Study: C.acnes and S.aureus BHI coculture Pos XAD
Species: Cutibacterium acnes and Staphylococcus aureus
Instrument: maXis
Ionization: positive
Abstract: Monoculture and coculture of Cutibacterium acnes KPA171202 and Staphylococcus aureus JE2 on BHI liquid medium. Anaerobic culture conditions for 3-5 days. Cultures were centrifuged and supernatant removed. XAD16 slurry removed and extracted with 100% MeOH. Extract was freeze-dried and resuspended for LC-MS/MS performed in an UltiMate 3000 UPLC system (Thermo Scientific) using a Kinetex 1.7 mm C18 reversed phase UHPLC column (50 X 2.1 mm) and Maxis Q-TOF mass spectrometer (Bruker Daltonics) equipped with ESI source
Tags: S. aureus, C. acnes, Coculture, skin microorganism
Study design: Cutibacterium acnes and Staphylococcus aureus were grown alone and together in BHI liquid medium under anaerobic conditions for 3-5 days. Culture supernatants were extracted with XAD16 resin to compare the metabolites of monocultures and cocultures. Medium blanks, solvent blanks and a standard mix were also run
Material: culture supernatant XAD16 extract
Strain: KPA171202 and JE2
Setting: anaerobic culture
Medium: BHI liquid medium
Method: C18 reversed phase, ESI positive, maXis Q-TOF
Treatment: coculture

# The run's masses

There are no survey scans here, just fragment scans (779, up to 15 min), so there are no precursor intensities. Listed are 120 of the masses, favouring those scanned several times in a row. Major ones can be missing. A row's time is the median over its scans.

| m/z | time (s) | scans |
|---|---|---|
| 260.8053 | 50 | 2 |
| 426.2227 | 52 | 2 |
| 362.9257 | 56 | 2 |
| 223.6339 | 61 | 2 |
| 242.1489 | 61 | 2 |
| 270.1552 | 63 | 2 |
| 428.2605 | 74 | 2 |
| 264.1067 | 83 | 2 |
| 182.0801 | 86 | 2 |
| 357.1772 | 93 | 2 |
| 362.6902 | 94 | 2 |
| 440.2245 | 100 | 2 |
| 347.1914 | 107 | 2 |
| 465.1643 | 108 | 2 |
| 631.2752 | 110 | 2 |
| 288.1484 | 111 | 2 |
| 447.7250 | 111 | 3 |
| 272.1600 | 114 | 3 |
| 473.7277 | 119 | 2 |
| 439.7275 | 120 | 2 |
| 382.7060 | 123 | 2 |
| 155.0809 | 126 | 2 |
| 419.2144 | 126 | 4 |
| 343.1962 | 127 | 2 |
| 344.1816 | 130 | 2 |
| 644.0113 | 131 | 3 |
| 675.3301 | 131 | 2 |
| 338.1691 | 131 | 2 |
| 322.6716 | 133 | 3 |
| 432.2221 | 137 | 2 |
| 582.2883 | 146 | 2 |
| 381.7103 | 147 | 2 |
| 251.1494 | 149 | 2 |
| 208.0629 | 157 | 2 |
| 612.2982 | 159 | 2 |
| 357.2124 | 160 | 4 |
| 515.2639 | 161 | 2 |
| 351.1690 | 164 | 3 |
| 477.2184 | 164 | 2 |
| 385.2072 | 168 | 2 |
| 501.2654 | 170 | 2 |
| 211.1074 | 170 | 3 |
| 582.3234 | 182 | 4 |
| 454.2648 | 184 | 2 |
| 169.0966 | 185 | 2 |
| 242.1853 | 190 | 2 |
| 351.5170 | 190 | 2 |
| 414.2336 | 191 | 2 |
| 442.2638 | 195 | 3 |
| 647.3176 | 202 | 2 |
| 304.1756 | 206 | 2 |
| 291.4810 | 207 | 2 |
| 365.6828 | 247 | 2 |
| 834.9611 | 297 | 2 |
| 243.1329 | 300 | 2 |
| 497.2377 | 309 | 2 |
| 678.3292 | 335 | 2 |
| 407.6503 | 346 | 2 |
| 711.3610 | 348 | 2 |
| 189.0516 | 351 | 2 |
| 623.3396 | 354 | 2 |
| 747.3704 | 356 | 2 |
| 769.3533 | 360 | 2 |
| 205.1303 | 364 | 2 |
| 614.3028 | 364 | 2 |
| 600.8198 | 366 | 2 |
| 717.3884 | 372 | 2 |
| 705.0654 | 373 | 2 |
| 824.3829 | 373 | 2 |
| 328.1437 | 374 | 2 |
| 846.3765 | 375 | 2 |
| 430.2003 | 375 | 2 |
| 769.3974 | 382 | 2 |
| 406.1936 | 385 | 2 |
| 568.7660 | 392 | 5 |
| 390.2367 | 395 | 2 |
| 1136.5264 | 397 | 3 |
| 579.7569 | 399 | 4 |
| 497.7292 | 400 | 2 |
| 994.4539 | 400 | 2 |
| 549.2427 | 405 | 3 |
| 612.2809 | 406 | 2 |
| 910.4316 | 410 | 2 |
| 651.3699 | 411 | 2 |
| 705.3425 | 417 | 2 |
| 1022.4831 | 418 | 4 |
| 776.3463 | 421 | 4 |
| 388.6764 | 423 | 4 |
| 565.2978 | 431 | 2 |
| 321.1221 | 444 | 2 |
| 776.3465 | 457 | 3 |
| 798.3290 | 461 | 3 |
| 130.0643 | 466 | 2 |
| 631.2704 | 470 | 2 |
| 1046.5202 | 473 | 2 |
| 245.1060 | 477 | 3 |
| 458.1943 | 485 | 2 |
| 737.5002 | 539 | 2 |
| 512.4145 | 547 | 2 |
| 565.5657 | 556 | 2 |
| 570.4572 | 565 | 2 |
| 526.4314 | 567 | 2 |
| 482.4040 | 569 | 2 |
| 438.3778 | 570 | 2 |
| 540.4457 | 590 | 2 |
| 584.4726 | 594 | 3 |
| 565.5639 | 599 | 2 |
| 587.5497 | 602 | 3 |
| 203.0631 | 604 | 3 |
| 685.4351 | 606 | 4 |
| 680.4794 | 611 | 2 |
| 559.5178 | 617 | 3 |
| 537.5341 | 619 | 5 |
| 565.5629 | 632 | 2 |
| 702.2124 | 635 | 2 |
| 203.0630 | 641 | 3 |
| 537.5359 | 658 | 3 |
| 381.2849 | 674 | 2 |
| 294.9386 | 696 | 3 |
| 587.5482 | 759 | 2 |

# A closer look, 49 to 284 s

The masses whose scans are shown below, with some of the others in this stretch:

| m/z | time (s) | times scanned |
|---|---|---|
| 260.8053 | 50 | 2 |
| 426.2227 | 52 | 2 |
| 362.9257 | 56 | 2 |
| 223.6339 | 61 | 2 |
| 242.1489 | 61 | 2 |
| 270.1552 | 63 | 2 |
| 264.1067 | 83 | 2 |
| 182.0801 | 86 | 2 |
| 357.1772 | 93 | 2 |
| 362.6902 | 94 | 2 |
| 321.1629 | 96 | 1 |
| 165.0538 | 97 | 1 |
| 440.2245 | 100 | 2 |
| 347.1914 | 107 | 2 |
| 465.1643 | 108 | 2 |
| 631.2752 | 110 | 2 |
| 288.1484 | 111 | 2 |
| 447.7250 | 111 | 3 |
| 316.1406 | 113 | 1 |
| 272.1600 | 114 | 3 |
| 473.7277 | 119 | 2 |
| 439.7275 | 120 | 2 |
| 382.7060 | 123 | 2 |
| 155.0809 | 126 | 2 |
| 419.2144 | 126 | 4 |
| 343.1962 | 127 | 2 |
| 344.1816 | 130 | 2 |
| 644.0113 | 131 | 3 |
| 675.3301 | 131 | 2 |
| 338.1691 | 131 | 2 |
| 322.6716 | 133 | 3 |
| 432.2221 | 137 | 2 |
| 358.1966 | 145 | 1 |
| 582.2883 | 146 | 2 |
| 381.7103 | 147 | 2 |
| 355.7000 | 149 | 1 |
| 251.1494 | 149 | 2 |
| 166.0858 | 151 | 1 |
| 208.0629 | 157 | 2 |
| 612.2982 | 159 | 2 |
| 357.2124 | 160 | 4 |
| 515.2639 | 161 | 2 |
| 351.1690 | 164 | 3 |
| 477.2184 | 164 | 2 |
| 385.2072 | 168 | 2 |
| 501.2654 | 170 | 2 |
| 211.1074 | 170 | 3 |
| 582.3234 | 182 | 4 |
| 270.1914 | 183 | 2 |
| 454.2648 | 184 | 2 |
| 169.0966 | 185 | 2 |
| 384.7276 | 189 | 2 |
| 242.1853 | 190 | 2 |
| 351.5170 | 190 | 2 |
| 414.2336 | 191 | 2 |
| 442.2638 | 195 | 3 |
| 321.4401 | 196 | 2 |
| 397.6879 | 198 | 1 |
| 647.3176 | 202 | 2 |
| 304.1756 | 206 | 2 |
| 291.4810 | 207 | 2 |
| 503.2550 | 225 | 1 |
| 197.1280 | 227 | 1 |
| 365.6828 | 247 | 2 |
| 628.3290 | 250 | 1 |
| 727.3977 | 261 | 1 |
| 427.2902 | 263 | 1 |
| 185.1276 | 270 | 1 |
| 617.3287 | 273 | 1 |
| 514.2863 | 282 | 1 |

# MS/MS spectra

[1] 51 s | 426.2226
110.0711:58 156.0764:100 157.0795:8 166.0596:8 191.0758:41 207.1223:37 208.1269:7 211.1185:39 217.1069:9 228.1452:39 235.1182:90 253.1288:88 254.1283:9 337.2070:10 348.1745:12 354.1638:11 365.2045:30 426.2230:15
Neutral losses: C6H6 to 348.1745. Candidate ion formulas, none certain: C20H32N3O7+, score 0.14.

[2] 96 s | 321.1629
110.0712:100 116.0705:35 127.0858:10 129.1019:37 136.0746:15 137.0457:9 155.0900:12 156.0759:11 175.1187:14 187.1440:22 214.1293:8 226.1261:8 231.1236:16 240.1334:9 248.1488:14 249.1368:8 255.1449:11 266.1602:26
Low-mass fragments fit 156.0759 C6H10N3O2+, 116.0705 C5H10NO2+.

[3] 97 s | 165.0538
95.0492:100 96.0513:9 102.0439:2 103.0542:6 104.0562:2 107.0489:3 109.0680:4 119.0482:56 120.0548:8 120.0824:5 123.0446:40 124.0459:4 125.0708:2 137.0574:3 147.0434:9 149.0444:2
Ion formula C9H9O3+; adduct and structure open. Estimated probability 1.00.
Annotated peaks:
- m/z 95.0492 C6H7O+ (loss of C3H2O2)
- m/z 103.0542 C8H7+ (loss of CH2O3)
- m/z 119.0482 C8H7O+ (loss of CH2O2)
- m/z 123.0446 C7H7O2+ (loss of C2H2O)
- m/z 147.0434 C9H7O2+ (loss of H2O)

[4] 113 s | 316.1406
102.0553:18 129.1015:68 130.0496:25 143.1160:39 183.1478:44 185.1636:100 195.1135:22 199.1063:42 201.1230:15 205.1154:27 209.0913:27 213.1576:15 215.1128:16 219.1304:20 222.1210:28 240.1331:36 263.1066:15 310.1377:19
Low-mass fragments fit 130.0496 C5H8NO3+, 102.0553 C4H8NO2+. Candidate ion formulas, none certain: C13H23N3O4P+, score 0.09.

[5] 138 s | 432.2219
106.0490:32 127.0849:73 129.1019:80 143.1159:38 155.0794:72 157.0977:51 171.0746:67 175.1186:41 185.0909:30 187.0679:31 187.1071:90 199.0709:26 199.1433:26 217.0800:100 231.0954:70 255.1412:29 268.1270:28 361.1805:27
Low-mass fragments fit 106.0490 C3H8NO3+.

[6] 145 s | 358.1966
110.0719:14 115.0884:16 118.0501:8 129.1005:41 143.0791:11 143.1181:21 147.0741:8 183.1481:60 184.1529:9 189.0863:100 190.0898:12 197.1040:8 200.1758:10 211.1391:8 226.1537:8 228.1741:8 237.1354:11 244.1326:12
C16H28N3O6+; most likely C16H27N3O6 as [M+H]+. No structure assigned. Estimated probability 0.91.
Annotated peaks:
- m/z 118.0501 C4H8NO3+
- m/z 143.1181 C7H15N2O+
- m/z 183.1481 C10H19N2O+
- m/z 189.0863 C7H13N2O4+
- m/z 200.1758 C10H22N3O+
- m/z 226.1537 C11H20N3O2+
- m/z 237.1354 C13H19NO3+•
- m/z 244.1326 C15H18NO2+

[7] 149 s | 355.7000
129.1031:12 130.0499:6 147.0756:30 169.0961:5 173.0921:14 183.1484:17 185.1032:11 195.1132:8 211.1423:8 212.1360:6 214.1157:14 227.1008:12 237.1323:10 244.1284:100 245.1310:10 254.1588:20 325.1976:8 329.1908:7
Low-mass fragments fit 147.0756 C5H11N2O3+, 130.0499 C5H8NO3+.

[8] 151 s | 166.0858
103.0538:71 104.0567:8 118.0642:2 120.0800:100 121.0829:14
Ion formula C9H12NO2+; adduct and structure open. Estimated probability 1.00. Class: Carboxylic acids and derivatives.
Annotated peaks:
- m/z 103.0538 C8H7+ (loss of CH5NO2)
- m/z 120.0800 C8H10N+ (loss of CH2O2)

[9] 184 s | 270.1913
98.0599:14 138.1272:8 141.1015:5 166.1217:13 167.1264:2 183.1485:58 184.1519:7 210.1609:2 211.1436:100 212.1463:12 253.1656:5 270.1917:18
C12H24N5O2+; most likely C12H23N5O2 as [M+H]+. No structure assigned. Estimated probability 0.96. Class: Carboxylic acids and derivatives.
Possible structures for C12H23N5O2 [M+H]+ (probability):
- 0.44 cyclo(L-Leu-Arg), CC(C)CC1NC(=O)C(CCCNC(=N)N)NC1=O
- 0.07 CCC(C)C1NC(=O)C(CCCNC(=N)N)NC1=O (in silico)
- 0.49 none of these
Annotated peaks:
- m/z 98.0599 C5H8NO+
- m/z 138.1272 C9H16N+
- m/z 141.1015 C7H13N2O+
- m/z 166.1217 C10H16NO+
- m/z 183.1485 C10H19N2O+ (loss of C2H5N3O)
- m/z 211.1436 C11H19N2O2+ (loss of CH5N3)
- m/z 253.1656 C12H21N4O2+ (loss of NH3)
- m/z 270.1917 precursor

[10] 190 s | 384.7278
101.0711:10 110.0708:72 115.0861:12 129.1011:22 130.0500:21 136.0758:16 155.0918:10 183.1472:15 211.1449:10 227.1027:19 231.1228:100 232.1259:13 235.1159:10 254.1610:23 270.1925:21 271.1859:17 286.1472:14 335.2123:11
Low-mass fragments fit 155.0918 C6H11N4O+, 136.0758 C8H10NO+, 130.0500 C5H8NO3+, 115.0861 C5H11N2O+, 101.0711 C4H9N2O+. Commonly read as 136.0758 (tyrosine immonium), though other structures fit.

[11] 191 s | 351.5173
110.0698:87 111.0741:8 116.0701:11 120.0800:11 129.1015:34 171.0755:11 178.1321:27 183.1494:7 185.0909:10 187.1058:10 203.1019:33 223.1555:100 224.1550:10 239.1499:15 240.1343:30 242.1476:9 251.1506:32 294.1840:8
Low-mass fragments fit 120.0800 C8H10N+, 116.0701 C5H10NO2+.

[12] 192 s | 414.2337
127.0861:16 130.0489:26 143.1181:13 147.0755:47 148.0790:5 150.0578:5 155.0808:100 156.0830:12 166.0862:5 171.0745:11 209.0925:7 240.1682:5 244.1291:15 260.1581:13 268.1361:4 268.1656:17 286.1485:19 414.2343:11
[M+H]+ of C18H31N5O6; a weak lead is CC(C)CC(NC(=O)CNC(=O)C1CCCN1)C(=O)NC(CCC(N)=O)C(=O)O or something close to it. Estimated probability 0.51. Class: Polypeptides.
Possible structures for C18H31N5O6 [M+H]+ (probability):
- 0.19 CC(C)CC(NC(=O)CNC(=O)C1CCCN1)C(=O)NC(CCC(N)=O)C(=O)O
- 0.05 CCC(C)C(NC(=O)CNC(=O)C1CCCN1)C(=O)NC(CCC(N)=O)C(=O)O (in silico)
- 0.76 none of these
Annotated peaks:
- m/z 127.0861 C6H11N2O+
- m/z 130.0489 C5H8NO3+
- m/z 143.1181 C7H15N2O+
- m/z 147.0755 C5H11N2O3+
- m/z 155.0808 C7H11N2O2+
- m/z 166.0862 C9H12NO2+
- m/z 171.0745 C5H9N5O2+•
- m/z 209.0925 C10H13N2O3+
- m/z 244.1291 C10H18N3O4+
- m/z 260.1581 C11H22N3O4+
- m/z 268.1656 C13H22N3O3+
- m/z 286.1485 C11H20N5O4+
- m/z 414.2343 precursor

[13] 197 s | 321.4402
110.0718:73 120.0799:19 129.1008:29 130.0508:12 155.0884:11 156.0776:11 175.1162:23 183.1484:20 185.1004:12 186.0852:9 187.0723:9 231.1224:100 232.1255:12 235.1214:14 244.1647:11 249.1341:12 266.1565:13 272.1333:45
Low-mass fragments fit 120.0799 C8H10N+. Commonly read as 120.0799 (phenylalanine immonium), though other structures fit.

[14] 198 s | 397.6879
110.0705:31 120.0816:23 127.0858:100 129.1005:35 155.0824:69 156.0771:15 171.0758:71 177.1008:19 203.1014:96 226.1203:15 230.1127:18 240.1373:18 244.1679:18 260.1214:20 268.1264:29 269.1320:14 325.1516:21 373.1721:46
Low-mass fragments fit 110.0705 C5H8N3+. Commonly read as 110.0705 (histidine immonium), though other structures fit.

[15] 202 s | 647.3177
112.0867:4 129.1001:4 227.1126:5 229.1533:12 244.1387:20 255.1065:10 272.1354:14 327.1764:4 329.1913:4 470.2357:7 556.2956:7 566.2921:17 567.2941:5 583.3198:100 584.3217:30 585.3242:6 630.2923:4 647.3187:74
Best ion formula, uncertain: C26H47N8O9S+.

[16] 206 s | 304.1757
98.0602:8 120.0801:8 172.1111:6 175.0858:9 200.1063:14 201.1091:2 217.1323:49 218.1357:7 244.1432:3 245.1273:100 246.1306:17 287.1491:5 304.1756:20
Likely N=C(N)NCCCC1NC(=O)C(Cc2ccccc2)NC1=O or a close isomer (C15H21N5O2, [M+H]+). Estimated probability 0.75. Class: Carboxylic acids and derivatives.
Annotated peaks:
- m/z 98.0602 C5H8NO+
- m/z 120.0801 C8H10N+
- m/z 172.1111 C12H14N+
- m/z 175.0858 C10H11N2O+
- m/z 200.1063 C13H14NO+
- m/z 217.1323 C13H17N2O+ (loss of C2H5N3O)
- m/z 245.1273 C14H17N2O2+ (loss of CH5N3)
- m/z 287.1491 C15H19N4O2+ (loss of NH3)
- m/z 304.1756 precursor

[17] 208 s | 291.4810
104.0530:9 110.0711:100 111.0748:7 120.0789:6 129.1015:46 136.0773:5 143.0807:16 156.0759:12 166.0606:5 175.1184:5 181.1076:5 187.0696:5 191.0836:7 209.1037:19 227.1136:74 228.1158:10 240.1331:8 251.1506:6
Not annotated.

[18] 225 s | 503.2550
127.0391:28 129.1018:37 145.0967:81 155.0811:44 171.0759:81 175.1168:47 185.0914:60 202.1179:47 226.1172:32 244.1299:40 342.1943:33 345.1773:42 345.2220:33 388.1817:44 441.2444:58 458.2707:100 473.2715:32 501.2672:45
Low-mass fragments fit 145.0967 C6H13N2O2+, 127.0391 C6H7O3+.

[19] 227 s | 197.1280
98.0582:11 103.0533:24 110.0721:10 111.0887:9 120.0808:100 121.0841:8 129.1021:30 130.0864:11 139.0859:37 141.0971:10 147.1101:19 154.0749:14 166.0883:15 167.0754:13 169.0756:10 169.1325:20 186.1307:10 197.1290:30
Ion formula C10H17N2O2+; adduct and structure open. Estimated probability 0.92.
Annotated peaks:
- m/z 103.0533 C8H7+
- m/z 120.0808 C8H10N+ (loss of C2H7NO2)
- m/z 129.1021 C6H13N2O+ (loss of C4H4O)
- m/z 130.0864 C6H12NO2+ (loss of C4H5N)
- m/z 139.0859 C7H11N2O+ (loss of C3H6O)
- m/z 169.1325 C9H17N2O+ (loss of CO)
- m/z 197.1290 precursor

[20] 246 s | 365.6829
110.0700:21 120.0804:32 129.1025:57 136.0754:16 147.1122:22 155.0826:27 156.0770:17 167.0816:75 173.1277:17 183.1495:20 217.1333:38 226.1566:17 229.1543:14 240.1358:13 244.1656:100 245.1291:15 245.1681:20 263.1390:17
Low-mass fragments fit 147.1122 C6H15N2O2+, 129.1025 C6H13N2O+, 120.0804 C8H10N+. Commonly read as 120.0804 (phenylalanine immonium), though other structures fit.

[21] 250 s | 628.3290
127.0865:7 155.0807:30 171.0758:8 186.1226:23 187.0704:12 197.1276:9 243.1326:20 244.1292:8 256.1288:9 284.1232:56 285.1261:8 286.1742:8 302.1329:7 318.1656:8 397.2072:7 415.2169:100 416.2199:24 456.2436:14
C27H46N7O10+; most likely C27H45N7O10 as [M+H]+. No structure assigned. Estimated probability 0.96.
Possible structures for C27H45N7O10 [M+H]+ (probability):
- 0.08 CCC(C)C(NC(=O)C(CCC(=O)O)NC(=O)CNC(=O)C1CCCN1C(=O)C(NC(=O)C(N)CC(N)=O)C(C)C)C(=O)O (in silico)
- 0.03 CC(C)CC(NC(=O)C(CCC(=O)O)NC(=O)CNC(=O)C1CCCN1C(=O)C(NC(=O)C(N)CC(N)=O)C(C)C)C(=O)O (in silico)
- 0.89 none of these
Annotated peaks:
- m/z 127.0865 C6H11N2O+
- m/z 155.0807 C7H11N2O2+
- m/z 171.0758 C7H11N2O3+
- m/z 186.1226 C8H16N3O2+
- m/z 187.0704 C7H11N2O4+
- m/z 197.1276 C10H17N2O2+
- m/z 243.1326 C11H19N2O4+
- m/z 286.1742 C13H24N3O4+
- m/z 302.1329 C12H20N3O6+
- m/z 415.2169 C18H31N4O7+
- m/z 456.2436 C20H34N5O7+

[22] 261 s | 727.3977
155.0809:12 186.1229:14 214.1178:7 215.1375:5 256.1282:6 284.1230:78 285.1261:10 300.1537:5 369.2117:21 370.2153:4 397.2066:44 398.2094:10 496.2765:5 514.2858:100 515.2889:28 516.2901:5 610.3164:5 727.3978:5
C32H55N8O11+; most likely C32H54N8O11 as [M+H]+. No structure assigned. Estimated probability 0.92. Class: Carboxylic acids and derivatives.
Possible structures for C32H54N8O11 [M+H]+ (probability):
- 0.08 CCC(C)C(NC(=O)C(CCC(=O)O)NC(=O)CNC(=O)C1CCCN1C(=O)C(NC(=O)C(N)CC(N)=O)C(C)C)C(=O)NC(C(=O)O)C(C)C (in silico)
- 0.03 CC(C)CC(NC(=O)C(CCC(=O)O)NC(=O)CNC(=O)C1CCCN1C(=O)C(NC(=O)C(N)CC(N)=O)C(C)C)C(=O)NC(C(=O)O)C(C)C (in silico)
- 0.89 none of these
Annotated peaks:
- m/z 155.0809 C7H11N2O2+
- m/z 186.1229 C8H16N3O2+
- m/z 214.1178 C9H16N3O3+
- m/z 215.1375 C10H19N2O3+
- m/z 300.1537 C13H22N3O5+
- m/z 514.2858 C23H40N5O8+
- m/z 727.3978 precursor

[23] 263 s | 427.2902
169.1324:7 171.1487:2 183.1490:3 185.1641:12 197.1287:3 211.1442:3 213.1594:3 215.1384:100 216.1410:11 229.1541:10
C21H39N4O5+; most likely C21H38N4O5 as [M+H]+. No structure assigned. Estimated probability 0.97. Class: Polypeptides.
Annotated peaks:
- m/z 169.1324 C9H17N2O+
- m/z 185.1641 C10H21N2O+
- m/z 215.1384 C10H19N2O3+
- m/z 229.1541 C11H21N2O3+

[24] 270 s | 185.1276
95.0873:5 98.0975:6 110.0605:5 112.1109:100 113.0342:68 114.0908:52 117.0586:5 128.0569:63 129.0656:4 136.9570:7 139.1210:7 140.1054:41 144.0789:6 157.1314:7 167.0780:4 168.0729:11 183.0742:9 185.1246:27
C9H17N2O2+; most likely C9H16N2O2 as [M+H]+. No structure assigned. Estimated probability 0.92.
Possible structures for C9H16N2O2 [M+H]+ (probability):
- 0.19 3-methyl-6-(2-methylpropyl)piperazine-2,5-dione, CC(C)CC1NC(=O)C(C)NC1=O
- 0.09 3-[(2S)-Butan-2-yl]-6-methylpiperazine-2,5-dione, CCC(C)C1NC(=O)C(C)NC1=O
- 0.72 none of these
Annotated peaks:
- m/z 110.0605 C6H8NO+ (loss of C3H9NO)
- m/z 112.1109 C7H14N+ (loss of C2H3NO2)
- m/z 113.0342 C4H5N2O2+ (loss of C5H12)
- m/z 114.0908 C6H12NO+ (loss of C3H5NO)
- m/z 129.0656 C5H9N2O2+ (loss of C4H8)

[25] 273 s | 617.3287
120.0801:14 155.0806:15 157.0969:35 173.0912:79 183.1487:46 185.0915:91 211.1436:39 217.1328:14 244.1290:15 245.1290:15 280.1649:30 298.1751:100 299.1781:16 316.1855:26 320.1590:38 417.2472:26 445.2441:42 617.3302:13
Ion formula C30H45N6O8+; adduct and structure open. Estimated probability 0.98. Class: Polypeptides.
Annotated peaks:
- m/z 120.0801 C8H10N+
- m/z 155.0806 C7H11N2O2+
- m/z 157.0969 C7H13N2O2+
- m/z 173.0912 C7H13N2O3+
- m/z 183.1487 C10H19N2O+
- m/z 185.0915 C8H13N2O3+
- m/z 211.1436 C11H19N2O2+
- m/z 217.1328 C13H17N2O+
- m/z 244.1290 C10H18N3O4+
- m/z 245.1290 C14H17N2O2+
- m/z 280.1649 C14H22N3O3+
- m/z 298.1751 C14H24N3O4+
- m/z 316.1855 C14H26N3O5+
- m/z 320.1590 C16H22N3O4+
- m/z 445.2441 C23H33N4O5+
- m/z 617.3302 precursor

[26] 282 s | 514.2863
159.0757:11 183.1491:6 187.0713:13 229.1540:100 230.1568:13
Ion formula C23H40N5O8+; adduct and structure open. Estimated probability 0.99.
Annotated peaks:
- m/z 159.0757 C6H11N2O3+
- m/z 183.1491 C10H19N2O+
- m/z 187.0713 C7H11N2O4+
- m/z 229.1540 C11H21N2O3+

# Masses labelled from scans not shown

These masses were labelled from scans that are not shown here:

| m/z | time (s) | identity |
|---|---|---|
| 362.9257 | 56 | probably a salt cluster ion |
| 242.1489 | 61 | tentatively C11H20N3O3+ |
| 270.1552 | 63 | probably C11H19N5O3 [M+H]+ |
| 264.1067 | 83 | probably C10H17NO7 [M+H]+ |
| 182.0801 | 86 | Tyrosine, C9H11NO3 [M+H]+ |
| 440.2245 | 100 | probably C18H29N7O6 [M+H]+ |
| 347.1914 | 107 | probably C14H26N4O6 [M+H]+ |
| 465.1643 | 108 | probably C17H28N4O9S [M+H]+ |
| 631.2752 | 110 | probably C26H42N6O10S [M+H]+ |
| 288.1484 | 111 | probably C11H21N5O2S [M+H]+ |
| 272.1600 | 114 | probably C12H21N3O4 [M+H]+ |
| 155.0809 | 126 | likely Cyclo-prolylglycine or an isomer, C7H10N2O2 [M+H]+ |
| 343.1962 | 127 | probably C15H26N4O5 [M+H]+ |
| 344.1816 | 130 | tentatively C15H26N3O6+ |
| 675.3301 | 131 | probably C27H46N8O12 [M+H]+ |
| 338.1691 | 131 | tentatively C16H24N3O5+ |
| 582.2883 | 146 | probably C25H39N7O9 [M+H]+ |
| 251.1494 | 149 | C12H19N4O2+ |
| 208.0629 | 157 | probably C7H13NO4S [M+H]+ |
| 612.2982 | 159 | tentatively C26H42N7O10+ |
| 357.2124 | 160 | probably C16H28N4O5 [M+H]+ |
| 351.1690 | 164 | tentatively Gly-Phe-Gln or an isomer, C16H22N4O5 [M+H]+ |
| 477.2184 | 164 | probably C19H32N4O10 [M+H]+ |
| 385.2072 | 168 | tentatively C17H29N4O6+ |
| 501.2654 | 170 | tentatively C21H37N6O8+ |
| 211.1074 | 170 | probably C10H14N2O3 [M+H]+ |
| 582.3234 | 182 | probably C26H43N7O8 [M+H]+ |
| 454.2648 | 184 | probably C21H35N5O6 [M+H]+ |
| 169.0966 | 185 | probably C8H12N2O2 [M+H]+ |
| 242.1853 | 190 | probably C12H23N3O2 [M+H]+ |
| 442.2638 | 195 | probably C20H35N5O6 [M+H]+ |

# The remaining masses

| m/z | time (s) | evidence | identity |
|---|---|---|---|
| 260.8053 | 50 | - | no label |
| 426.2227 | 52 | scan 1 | no label |
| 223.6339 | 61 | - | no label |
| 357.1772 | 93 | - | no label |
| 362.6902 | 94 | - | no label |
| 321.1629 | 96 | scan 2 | no label |
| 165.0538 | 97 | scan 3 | C9H9O3+ |
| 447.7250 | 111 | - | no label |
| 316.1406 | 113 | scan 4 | no label |
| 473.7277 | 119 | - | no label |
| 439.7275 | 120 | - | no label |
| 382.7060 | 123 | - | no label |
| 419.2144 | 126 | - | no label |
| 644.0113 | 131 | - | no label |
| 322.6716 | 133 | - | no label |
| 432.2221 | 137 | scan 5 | no label |
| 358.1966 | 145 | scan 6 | probably C16H27N3O6 [M+H]+ |
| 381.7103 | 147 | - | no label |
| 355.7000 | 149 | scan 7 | no label |
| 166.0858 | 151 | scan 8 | C9H12NO2+ |
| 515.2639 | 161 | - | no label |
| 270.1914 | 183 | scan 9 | probably C12H23N5O2 [M+H]+ |
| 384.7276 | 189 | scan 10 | no label |
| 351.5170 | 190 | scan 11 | no label |
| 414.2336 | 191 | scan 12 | tentatively CC(C)CC(NC(=O)CNC(=O)C1CCCN1)C(=O)NC(CCC(N)=O)C(=O)O or an isomer, C18H31N5O6 [M+H]+ |
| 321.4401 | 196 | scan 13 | no label |
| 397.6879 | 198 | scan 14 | no label |
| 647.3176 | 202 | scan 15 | tentatively C26H47N8O9S+ |
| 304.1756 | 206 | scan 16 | likely N=C(N)NCCCC1NC(=O)C(Cc2ccccc2)NC1=O or an isomer, C15H21N5O2 [M+H]+ |
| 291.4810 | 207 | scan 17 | no label |
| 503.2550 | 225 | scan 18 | no label |
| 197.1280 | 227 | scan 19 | C10H17N2O2+ |
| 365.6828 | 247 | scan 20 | no label |
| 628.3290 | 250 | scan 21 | probably C27H45N7O10 [M+H]+ |
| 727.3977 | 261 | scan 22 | probably C32H54N8O11 [M+H]+ |
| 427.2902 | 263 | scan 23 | probably C21H38N4O5 [M+H]+ |
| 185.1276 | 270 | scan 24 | probably C9H16N2O2 [M+H]+ |
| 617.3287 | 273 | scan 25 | C30H45N6O8+ |
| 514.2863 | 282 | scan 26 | C23H40N5O8+ |